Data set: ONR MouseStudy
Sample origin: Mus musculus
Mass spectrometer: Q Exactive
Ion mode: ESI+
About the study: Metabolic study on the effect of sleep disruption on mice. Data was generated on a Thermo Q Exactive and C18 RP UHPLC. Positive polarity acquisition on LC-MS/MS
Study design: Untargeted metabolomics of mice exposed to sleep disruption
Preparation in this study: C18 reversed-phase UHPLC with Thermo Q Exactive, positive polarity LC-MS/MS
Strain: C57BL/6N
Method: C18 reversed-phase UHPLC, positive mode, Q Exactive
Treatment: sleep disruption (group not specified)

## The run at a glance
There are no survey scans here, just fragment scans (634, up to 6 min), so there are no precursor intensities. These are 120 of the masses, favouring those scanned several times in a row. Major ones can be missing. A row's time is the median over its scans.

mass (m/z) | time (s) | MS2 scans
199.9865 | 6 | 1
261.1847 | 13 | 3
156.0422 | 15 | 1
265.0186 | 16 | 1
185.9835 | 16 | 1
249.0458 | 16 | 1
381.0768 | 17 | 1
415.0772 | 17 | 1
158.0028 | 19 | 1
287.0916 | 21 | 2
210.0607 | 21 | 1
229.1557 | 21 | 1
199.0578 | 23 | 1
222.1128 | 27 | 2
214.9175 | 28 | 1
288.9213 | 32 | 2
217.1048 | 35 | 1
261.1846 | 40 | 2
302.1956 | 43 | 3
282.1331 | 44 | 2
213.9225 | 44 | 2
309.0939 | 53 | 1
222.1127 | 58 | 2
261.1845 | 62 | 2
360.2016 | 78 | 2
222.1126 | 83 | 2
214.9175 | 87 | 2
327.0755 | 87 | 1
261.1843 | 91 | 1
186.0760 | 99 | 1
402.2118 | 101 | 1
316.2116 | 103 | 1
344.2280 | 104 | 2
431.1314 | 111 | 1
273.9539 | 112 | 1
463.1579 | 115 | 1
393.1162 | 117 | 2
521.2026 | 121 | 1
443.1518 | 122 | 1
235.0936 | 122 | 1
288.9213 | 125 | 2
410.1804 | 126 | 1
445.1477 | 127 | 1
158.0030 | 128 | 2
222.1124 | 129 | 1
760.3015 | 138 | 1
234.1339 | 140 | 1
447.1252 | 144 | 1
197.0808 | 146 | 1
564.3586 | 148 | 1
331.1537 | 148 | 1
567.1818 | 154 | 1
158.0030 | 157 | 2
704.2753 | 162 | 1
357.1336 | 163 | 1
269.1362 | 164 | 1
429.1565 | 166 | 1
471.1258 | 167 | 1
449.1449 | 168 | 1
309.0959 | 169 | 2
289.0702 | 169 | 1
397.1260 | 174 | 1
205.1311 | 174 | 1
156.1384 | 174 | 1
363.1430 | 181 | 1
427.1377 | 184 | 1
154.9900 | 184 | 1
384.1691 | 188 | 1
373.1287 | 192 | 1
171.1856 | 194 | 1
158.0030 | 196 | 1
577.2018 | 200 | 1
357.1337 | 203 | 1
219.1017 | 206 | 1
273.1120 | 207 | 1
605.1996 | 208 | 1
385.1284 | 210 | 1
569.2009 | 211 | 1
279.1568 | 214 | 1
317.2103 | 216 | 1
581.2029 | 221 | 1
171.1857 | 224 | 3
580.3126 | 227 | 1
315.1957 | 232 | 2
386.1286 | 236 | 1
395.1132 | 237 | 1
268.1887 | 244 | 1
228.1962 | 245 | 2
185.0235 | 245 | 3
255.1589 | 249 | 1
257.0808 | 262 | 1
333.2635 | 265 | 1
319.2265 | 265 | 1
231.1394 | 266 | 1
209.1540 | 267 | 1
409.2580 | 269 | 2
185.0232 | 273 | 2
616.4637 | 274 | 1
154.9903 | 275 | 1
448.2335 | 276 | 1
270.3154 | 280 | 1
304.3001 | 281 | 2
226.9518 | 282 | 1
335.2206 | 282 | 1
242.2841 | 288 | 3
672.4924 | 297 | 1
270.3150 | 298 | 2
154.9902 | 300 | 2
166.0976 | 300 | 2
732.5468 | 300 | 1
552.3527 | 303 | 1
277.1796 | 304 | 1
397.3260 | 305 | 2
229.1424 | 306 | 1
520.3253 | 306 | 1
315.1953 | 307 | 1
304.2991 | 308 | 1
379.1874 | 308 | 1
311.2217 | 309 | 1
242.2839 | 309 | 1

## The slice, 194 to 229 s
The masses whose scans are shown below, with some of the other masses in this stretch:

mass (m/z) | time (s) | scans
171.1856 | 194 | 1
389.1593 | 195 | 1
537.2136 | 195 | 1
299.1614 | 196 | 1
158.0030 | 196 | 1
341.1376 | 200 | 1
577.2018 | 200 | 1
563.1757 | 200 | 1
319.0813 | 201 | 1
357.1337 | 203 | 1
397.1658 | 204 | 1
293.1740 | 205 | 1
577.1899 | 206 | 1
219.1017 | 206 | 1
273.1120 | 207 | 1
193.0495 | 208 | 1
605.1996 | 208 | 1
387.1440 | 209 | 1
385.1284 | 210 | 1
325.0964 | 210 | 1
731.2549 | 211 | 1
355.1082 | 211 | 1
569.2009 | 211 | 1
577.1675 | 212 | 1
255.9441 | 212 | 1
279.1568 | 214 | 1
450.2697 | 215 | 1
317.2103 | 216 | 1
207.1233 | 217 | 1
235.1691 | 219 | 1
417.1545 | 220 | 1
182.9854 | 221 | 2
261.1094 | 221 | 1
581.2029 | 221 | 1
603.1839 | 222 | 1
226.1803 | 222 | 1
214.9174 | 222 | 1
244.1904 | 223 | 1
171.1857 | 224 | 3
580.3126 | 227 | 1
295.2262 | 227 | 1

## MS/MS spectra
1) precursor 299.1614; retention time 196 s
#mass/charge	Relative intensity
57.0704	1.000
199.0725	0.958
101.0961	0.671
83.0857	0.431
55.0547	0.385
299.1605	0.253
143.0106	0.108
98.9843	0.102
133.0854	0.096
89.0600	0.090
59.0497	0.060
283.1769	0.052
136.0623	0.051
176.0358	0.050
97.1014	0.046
[M+H]+, C12H27O6P, C(CC)COCCOP(=O)(O)OCCOCCCC, Bis(2-butoxyethyl) hydrogen phosphate [level 2].
Peaks: 299.1605: C12H28O6P+ precursor; 199.0725: C6H16O5P+ (*OP(=O)(O)OCCOCCCC); 143.0106: C2H8O5P+ loss of C10H20O; 101.0961: C6H13O+ (*CCOCCCC); 98.9843: H4O4P+; 83.0857: C6H11+; 59.0497: C3H7O+; 57.0704: C4H9+ (*CCCC); 55.0547: C4H7+

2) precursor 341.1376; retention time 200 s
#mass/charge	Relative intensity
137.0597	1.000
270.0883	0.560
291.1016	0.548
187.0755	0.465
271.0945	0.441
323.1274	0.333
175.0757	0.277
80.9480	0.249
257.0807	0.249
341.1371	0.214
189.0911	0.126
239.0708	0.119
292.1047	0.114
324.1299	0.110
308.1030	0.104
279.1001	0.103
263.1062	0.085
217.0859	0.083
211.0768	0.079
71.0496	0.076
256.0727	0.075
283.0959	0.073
The ion is C20H21O5+. (p = 1.00). Likely class: Furanoid lignans.
Peaks: 341.1371: C20H21O5+ precursor; 323.1274: C20H19O4+ loss of H2O; 308.1030: C19H16O4+•; 291.1016: C19H15O3+; 283.0959: C17H15O4+ loss of C3H6O; 270.0883: C16H14O4+•; 263.1062: C18H15O2+ loss of C2H6O3; 257.0807: C15H13O4+ loss of C5H8O; 239.0708: C15H11O3+ loss of C5H10O2; 217.0859: C13H13O3+ loss of C7H8O2; 189.0911: C12H13O2+ loss of C8H8O3; 187.0755: C12H11O2+ loss of C8H10O3; 175.0757: C11H11O2+ loss of C9H10O3; 137.0597: C8H9O2+; 71.0496: C4H7O+

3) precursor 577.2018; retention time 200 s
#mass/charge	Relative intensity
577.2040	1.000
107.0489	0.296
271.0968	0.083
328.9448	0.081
Ion formula probably C30H34NaO10+. This ion alone may not settle the call. (p = 0.78).
Peaks: 577.2040: C30H34NaO10+ precursor; 271.0968: C16H15O4+; 107.0489: C7H7O+

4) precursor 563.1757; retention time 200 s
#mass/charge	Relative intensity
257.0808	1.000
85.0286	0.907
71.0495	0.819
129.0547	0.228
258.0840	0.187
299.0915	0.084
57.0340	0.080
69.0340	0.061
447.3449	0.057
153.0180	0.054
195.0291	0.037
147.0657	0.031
Ion C27H31O13+, likely [M+H]+ of C27H30O13; structure open. (p = 0.99). Likely class: Flavonoids.
Peaks: 299.0915: C17H15O5+; 257.0808: C15H13O4+; 153.0180: C7H5O4+; 129.0547: C6H9O3+; 85.0286: C4H5O2+; 71.0495: C4H7O+; 69.0340: C4H5O+; 57.0340: C3H5O+

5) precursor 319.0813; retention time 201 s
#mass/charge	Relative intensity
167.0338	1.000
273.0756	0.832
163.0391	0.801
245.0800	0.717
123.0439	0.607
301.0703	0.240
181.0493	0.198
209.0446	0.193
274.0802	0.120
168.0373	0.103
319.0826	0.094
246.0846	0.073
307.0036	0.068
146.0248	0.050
[M+H]+ of C16H14O7: COc1cc(O)c2c(c1)OC(c1ccc(O)c(O)c1)C(O)C2=O, or an isomer much like it. (p = 0.92). Likely class: Flavonoids.
Peaks: 319.0826: C16H15O7+ precursor; 301.0703: C16H13O6+ loss of H2O; 273.0756: C15H13O5+ loss of CH2O2; 245.0800: C14H13O4+ loss of C2H2O3; 209.0446: C10H9O5+ loss of C6H6O2; 181.0493: C9H9O4+ loss of C7H6O3; 167.0338: C8H7O4+ loss of C8H8O3; 163.0391: C9H7O3+ loss of C7H8O4; 123.0439: C7H7O2+ loss of C9H8O5
Candidates for C16H14O7 [M+H]+, with the chance of each: COc1cc(O)c2c(c1)OC(c1ccc(O)c(O)c1)C(O)C2=O, p=0.38; Cc1c(O)cc2c(c1O)C(=O)C(O)C(c1ccc(O)c(O)c1)O2, p=0.11; Cc1c(O)cc(O)c2c1OC(c1ccc(O)c(O)c1)C(O)C2=O, p=0.05; something else, p=0.46

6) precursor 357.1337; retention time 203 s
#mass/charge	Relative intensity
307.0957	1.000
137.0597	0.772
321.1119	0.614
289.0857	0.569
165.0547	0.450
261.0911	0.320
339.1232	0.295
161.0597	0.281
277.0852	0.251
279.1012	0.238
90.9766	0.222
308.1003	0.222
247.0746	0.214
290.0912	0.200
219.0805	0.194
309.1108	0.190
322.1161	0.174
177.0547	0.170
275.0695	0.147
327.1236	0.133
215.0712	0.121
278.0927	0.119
The ion is C20H21O6+. (p = 1.00).
Peaks: 339.1232: C20H19O5+ loss of H2O; 327.1236: C19H19O5+ loss of CH2O; 321.1119: C20H17O4+ loss of 2 H2O; 309.1108: C19H17O4+ loss of CH4O2; 307.0957: C19H15O4+; 289.0857: C19H13O3+; 279.1012: C18H15O3+ loss of C2H6O3; 278.0927: C18H14O3+•; 277.0852: C18H13O3+; 275.0695: C18H11O3+; 261.0911: C18H13O2+; 247.0746: C17H11O2+; 219.0805: C16H11O+ loss of C4H10O5; 215.0712: C13H11O3+ loss of C7H10O3; 177.0547: C10H9O3+ loss of C10H12O3; 165.0547: C9H9O3+ loss of C11H12O3; 161.0597: C10H9O2+ loss of C10H12O4; 137.0597: C8H9O2+

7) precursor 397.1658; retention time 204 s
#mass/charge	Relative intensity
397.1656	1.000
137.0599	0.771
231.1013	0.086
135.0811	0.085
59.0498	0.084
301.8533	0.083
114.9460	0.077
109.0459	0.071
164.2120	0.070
Fragments with one fitting formula: 135.0811 C9H11O+, 59.0498 C3H7O+. Formula candidates: C23H25O6+, score 0.18.

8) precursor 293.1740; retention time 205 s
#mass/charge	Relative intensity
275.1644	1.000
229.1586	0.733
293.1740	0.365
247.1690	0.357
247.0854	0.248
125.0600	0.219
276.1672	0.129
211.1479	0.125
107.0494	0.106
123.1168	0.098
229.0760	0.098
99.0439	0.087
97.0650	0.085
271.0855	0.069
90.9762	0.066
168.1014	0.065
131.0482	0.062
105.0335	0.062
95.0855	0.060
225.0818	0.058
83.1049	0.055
The ion is C17H25O4+. (p = 0.98).
Peaks: 293.1740: C17H25O4+ precursor; 275.1644: C17H23O3+ loss of H2O; 247.1690: C16H23O2+ loss of CH2O2; 229.1586: C16H21O+ loss of CH2O2 + H2O; 211.1479: C16H19+; 131.0482: C9H7O+ loss of C8H18O3; 125.0600: C7H9O2+ loss of C10H16O2; 123.1168: C9H15+ loss of C8H10O4; 107.0494: C7H7O+ loss of C10H18O3; 105.0335: C7H5O+ loss of C10H20O3; 99.0439: C5H7O2+ loss of C12H18O2; 97.0650: C6H9O+ loss of C11H16O3; 95.0855: C7H11+ loss of C10H14O4
Candidates for C17H24O4 [M+H]+, with the chance of each: CC1(C(=O)O)CCCC2(C)C3CCC(=O)C=C3C(O)CC12, p=0.10; something else, p=0.90

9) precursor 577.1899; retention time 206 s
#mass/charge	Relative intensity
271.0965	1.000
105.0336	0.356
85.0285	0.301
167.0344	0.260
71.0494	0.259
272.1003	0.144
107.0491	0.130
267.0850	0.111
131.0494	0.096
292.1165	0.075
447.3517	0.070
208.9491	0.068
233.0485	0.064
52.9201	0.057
Fragments with one fitting formula: 107.0491 C7H7O+, 85.0285 C4H5O2+, 71.0494 C4H7O+.

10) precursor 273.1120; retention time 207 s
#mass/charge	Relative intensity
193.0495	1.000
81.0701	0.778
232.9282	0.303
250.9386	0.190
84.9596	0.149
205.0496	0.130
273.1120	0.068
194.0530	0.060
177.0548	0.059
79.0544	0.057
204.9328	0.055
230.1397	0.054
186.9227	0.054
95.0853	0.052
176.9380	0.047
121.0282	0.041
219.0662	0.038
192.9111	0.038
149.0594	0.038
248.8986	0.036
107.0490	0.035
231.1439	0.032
The ion is C16H17O4+. (p = 0.99).
Peaks: 273.1120: C16H17O4+ precursor; 205.0496: C11H9O4+ loss of C5H8; 193.0495: C10H9O4+ loss of C6H8; 177.0548: C10H9O3+ loss of C6H8O; 121.0282: C7H5O2+ loss of C9H12O2; 95.0853: C7H11+ loss of C9H6O4; 81.0701: C6H9+ loss of C10H8O4; 79.0544: C6H7+ loss of C10H10O4

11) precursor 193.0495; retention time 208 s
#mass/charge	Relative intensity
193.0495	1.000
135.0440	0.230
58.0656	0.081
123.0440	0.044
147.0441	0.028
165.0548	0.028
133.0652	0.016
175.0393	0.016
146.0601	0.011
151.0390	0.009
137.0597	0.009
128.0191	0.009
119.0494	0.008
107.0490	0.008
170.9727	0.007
The ion is C10H9O4+. (p = 1.00).
Peaks: 193.0495: C10H9O4+ precursor; 175.0393: C10H7O3+ loss of H2O; 165.0548: C9H9O3+ loss of CO; 147.0441: C9H7O2+ loss of CH2O2; 135.0440: C8H7O2+ loss of C2H2O2; 123.0440: C7H7O2+ loss of C3H2O2

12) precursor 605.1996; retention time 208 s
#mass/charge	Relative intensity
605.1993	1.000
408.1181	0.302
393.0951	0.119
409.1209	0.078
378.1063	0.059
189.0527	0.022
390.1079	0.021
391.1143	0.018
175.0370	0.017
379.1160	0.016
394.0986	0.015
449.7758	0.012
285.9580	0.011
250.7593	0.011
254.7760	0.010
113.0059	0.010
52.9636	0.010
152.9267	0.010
Ion C31H34NaO11+, likely [M+Na]+ of C31H34O11; structure open. (p = 0.97). Likely class: 2-arylbenzofuran flavonoids.
Peaks: 605.1993: C31H34NaO11+ precursor; 408.1181: C21H21NaO7+•; 391.1143: C21H20NaO6+; 378.1063: C20H19NaO6+•; 189.0527: C9H10NaO3+; 175.0370: C8H8NaO3+
Candidates for C31H34O11 [M+Na]+, with the chance of each: buddlenol A, COc1cc(C(O)C(CO)Oc2c(OC)cc(C3Oc4c(OC)cc(C=CC=O)cc4C3CO)cc2OC)ccc1O, p=0.48; something else, p=0.52

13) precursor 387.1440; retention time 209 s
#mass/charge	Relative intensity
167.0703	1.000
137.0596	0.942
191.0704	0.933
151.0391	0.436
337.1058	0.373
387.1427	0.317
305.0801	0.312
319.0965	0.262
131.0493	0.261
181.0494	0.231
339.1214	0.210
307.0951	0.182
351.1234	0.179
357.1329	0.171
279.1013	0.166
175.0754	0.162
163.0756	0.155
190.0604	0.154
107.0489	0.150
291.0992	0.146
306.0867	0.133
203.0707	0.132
The ion is C21H23O7+. (p = 1.00).
Peaks: 387.1427: C21H23O7+ precursor; 357.1329: C20H21O6+ loss of CH2O; 351.1234: C21H19O5+ loss of 2 H2O; 339.1214: C20H19O5+ loss of CH4O2; 337.1058: C20H17O5+; 319.0965: C20H15O4+; 307.0951: C19H15O4+; 305.0801: C19H13O4+; 279.1013: C18H15O3+ loss of C3H8O4; 203.0707: C12H11O3+ loss of C9H12O4; 191.0704: C11H11O3+ loss of C10H12O4; 181.0494: C9H9O4+; 175.0754: C11H11O2+; 167.0703: C9H11O3+; 163.0756: C10H11O2+; 151.0391: C8H7O3+; 137.0596: C8H9O2+; 131.0493: C9H7O+; 107.0489: C7H7O+

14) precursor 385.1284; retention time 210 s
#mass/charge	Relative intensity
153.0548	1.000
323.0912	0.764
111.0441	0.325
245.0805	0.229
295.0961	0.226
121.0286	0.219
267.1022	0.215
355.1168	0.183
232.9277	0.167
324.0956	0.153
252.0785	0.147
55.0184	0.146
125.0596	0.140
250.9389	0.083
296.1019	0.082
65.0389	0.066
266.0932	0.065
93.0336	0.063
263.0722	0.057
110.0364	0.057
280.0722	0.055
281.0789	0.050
The ion is C21H21O7+. (p = 1.00).
Peaks: 355.1168: C20H19O6+ loss of CH2O; 323.0912: C19H15O5+ loss of C2H6O2; 295.0961: C18H15O4+ loss of C3H6O3; 267.1022: C17H15O3+ loss of C4H6O4; 252.0785: C16H12O3+•; 245.0805: C14H13O4+ loss of C7H8O3; 153.0548: C8H9O3+; 125.0596: C7H9O2+; 121.0286: C7H5O2+; 111.0441: C6H7O2+; 93.0336: C6H5O+; 65.0389: C5H5+; 55.0184: C3H3O+

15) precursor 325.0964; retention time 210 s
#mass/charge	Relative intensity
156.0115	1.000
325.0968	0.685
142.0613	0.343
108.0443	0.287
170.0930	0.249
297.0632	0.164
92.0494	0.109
Ion C13H17N4O4S+, likely [M+H]+ of C13H16N4O4S; structure open. (p = 0.99). Likely class: Benzene and substituted derivatives.
Peaks: 325.0968: C13H17N4O4S+ precursor; 170.0930: C7H12N3O2+ loss of C6H5NO2S; 156.0115: C6H6NO2S+ loss of C7H11N3O2; 142.0613: C5H8N3O2+ loss of C8H9NO2S; 108.0443: C6H6NO+; 92.0494: C6H6N+
Candidates for C13H16N4O4S [M+H]+, with the chance of each: CCOc1nc(NS(=O)(=O)c2ccc(N)cc2)cc(OC)n1 (in silico), p=0.09; CCOc1cc(NS(=O)(=O)c2ccc(N)cc2)nc(OC)n1 (in silico), p=0.05; CCOc1cc(OC)nc(NS(=O)(=O)c2ccc(N)cc2)n1 (in silico), p=0.03; something else, p=0.83

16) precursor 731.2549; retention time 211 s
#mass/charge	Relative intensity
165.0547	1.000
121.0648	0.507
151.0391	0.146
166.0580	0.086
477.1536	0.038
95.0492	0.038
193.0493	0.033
Ion formula probably C36H43O16+. (p = 0.69).
Peaks: 165.0547: C9H9O3+; 151.0391: C8H7O3+; 121.0648: C8H9O+

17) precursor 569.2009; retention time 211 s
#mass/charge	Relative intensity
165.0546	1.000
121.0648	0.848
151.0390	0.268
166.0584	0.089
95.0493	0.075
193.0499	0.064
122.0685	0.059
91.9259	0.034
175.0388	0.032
Ion formula probably C30H33O11+. (p = 0.82).
Peaks: 193.0499: C10H9O4+; 165.0546: C9H9O3+; 151.0390: C8H7O3+; 121.0648: C8H9O+; 95.0493: C6H7O+

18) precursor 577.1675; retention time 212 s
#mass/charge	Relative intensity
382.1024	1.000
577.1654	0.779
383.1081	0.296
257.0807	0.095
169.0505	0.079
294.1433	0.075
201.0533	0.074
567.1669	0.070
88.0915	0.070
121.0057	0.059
Ion C29H30NaO11+, likely [M+Na]+ of C29H30O11; structure open. This scan alone may not settle the call. (p = 0.75).
Peaks: 577.1654: C29H30NaO11+ precursor; 382.1024: C19H19NaO7+•; 257.0807: C15H13O4+; 169.0505: C8H9O4+

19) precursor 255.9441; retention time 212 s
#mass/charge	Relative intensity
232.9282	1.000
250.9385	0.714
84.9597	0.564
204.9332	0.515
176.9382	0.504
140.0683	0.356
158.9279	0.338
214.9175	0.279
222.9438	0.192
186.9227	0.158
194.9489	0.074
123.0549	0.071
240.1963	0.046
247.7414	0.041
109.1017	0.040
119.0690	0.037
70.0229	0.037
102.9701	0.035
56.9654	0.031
Likely inorganic or metal-containing ion. (p = 0.80)

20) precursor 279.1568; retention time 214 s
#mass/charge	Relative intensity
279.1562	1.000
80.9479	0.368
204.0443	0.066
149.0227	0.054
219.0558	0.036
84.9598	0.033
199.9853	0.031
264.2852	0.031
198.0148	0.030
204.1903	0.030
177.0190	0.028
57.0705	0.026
The ion is C14H24NaO4+. This ion alone may not settle the call.

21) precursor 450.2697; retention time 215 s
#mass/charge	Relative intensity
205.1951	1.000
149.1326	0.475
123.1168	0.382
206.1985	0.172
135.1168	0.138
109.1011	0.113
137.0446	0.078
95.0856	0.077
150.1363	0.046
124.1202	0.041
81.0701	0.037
Formula candidates: C21H40NO9+, score 0.84. If right, neutral C21H36O9, [M+NH4]+. Under C21H40NO9+: assigned ions: 205.1951 C15H25+, 149.1326 C11H17+, 137.0446 C4H9O5+, 135.1168 C10H15+, 123.1168 C9H15+, 109.1011 C8H13+, 95.0856 C7H11+.

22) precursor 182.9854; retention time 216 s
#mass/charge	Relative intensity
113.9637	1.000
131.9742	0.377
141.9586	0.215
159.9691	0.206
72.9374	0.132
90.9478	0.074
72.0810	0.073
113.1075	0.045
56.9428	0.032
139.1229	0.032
Likely inorganic or metal-containing ion. (p = 0.80)

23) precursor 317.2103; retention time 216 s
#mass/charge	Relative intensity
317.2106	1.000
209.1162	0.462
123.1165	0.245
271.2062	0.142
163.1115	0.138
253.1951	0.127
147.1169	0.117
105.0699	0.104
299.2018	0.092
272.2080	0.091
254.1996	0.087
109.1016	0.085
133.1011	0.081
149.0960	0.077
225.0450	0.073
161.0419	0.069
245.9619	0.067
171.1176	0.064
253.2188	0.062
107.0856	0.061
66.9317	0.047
Ion C20H29O3+, likely [M+H]+ of C20H28O3; structure open. (p = 0.91).
Peaks: 317.2106: C20H29O3+ precursor; 299.2018: C20H27O2+ loss of H2O; 271.2062: C19H27O+ loss of CH2O2; 253.1951: C19H25+ loss of CH2O2 + H2O; 171.1176: C13H15+ loss of C7H14O3; 163.1115: C11H15O+ loss of C9H14O2; 149.0960: C10H13O+ loss of C10H16O2; 147.1169: C11H15+ loss of C9H14O3; 133.1011: C10H13+ loss of C10H16O3; 123.1165: C9H15+ loss of C11H14O3; 109.1016: C8H13+; 107.0856: C8H11+; 105.0699: C8H9+
Candidates, with the chance of each: CC1=CC23CCC4C(C)(C(=O)O)CCCC4(C)C2CC1C(=O)C3 as [M+H]+, p=0.11; C=C1C(=O)C23CCC4C(C)(C(=O)O)CCCC4(C)C2CCC1C3 as [M+H]+, p=0.10; C=C1C(=O)C23CCC1CC2C1(C)CCCC(C)(C(=O)O)C1CC3 as [M+H]+, p=0.10; CC(C)C1(O)C=C2C(=O)CC3C(C)(C(=O)O)CCCC3(C)C2CC1 as [M+H-H2O]+, p=0.10; CC1(C(=O)O)CCCC2(C)C3CCC4=CCOC4CC3=CCC12 as [M+H]+, p=0.03; something else, p=0.56

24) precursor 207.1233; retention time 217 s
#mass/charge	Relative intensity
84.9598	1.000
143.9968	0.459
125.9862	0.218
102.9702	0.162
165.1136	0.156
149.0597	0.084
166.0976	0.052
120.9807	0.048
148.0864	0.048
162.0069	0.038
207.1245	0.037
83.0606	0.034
Ion formula probably C10H15N4O+. The call may need more than this one scan. Much of the strong signal is not assigned to this ion.

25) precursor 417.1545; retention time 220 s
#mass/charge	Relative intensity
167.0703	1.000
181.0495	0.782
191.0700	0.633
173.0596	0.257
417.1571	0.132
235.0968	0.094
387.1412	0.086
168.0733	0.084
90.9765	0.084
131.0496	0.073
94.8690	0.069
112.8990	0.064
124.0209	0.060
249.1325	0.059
The ion is C22H25O8+. (p = 1.00). Likely class: Furanoid lignans.
Peaks: 417.1571: C22H25O8+ precursor; 235.0968: C13H15O4+ loss of C9H10O4; 191.0700: C11H11O3+; 181.0495: C9H9O4+; 173.0596: C11H9O2+; 167.0703: C9H11O3+; 131.0496: C9H7O+

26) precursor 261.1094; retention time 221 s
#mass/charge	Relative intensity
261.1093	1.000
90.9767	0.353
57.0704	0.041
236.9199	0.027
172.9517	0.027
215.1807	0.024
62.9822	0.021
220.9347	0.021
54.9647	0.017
Likely inorganic or metal-containing ion. (p = 0.80)

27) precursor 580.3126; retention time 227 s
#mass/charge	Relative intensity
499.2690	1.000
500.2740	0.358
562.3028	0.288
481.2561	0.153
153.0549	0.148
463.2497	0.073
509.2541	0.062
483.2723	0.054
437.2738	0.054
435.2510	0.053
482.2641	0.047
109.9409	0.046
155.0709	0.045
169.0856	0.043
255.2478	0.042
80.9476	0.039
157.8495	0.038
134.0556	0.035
Ion formula probably C30H46NO10+. (p = 0.66).
Peaks: 562.3028: C30H44NO9+ loss of H2O; 509.2541: C30H37O7+; 499.2690: C29H39O7+; 483.2723: C29H39O6+; 463.2497: C29H35O5+; 437.2738: C21H41O9+ loss of C9H5NO; 435.2510: C28H35O4+; 169.0856: C9H13O3+; 155.0709: C8H11O3+; 153.0549: C8H9O3+

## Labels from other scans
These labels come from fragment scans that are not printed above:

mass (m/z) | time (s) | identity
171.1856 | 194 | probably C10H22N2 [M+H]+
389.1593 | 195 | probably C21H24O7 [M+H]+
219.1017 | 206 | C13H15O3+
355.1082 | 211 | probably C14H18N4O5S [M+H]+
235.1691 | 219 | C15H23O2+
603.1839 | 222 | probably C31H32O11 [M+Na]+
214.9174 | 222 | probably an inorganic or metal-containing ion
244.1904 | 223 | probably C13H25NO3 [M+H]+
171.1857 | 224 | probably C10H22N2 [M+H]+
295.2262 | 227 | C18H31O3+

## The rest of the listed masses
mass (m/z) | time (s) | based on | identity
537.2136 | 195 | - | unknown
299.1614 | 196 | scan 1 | putatively Bis(2-butoxyethyl) hydrogen phosphate, C12H27O6P [M+H]+, usually a lab contaminant
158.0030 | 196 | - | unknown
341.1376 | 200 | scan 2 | C20H21O5+
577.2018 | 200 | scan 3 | tentatively C30H34NaO10+
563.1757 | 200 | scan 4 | probably C27H30O13 [M+H]+
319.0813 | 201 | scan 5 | COc1cc(O)c2c(c1)OC(c1ccc(O)c(O)c1)C(O)C2=O or an isomer, C16H14O7 [M+H]+
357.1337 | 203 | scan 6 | C20H21O6+
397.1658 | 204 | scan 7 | unknown
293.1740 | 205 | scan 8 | C17H25O4+
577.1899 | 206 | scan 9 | unknown
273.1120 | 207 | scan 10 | C16H17O4+
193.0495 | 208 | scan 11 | C10H9O4+
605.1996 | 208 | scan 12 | probably C31H34O11 [M+Na]+
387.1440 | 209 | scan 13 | C21H23O7+
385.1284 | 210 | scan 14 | C21H21O7+
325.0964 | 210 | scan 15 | probably C13H16N4O4S [M+H]+
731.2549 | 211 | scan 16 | tentatively C36H43O16+
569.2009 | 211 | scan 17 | tentatively C30H33O11+
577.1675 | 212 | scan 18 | probably C29H30O11 [M+Na]+
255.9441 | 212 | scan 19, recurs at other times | probably an inorganic or metal-containing ion (perhaps background, or a peak's tail)
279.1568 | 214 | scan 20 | probably C14H24NaO4+
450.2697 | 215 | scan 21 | unknown
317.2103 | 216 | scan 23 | probably C20H28O3 [M+H]+
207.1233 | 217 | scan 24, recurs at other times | tentatively C10H15N4O+ (the spectrum may be mixed) (perhaps background, or a peak's tail)
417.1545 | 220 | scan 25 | C22H25O8+
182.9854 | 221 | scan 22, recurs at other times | probably an inorganic or metal-containing ion (perhaps background, or a peak's tail)
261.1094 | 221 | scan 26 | probably an inorganic or metal-containing ion
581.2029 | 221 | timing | probably [M+H]+ of the molecule that gives 603.1839 (C31H32O11)
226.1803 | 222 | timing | probably [M+H-H2O]+ of the molecule that gives 244.1904 (C13H25NO3)
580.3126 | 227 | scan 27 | tentatively C30H46NO10+

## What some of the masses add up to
- At 222 s, 2 masses probably come from one molecule, C31H32O11: 603.1839 [M+Na]+ and 581.2029 [M+H]+.
- At 223 s, 2 masses probably come from one molecule, C13H25NO3: 244.1904 [M+H]+ and 226.1803 [M+H-H2O]+.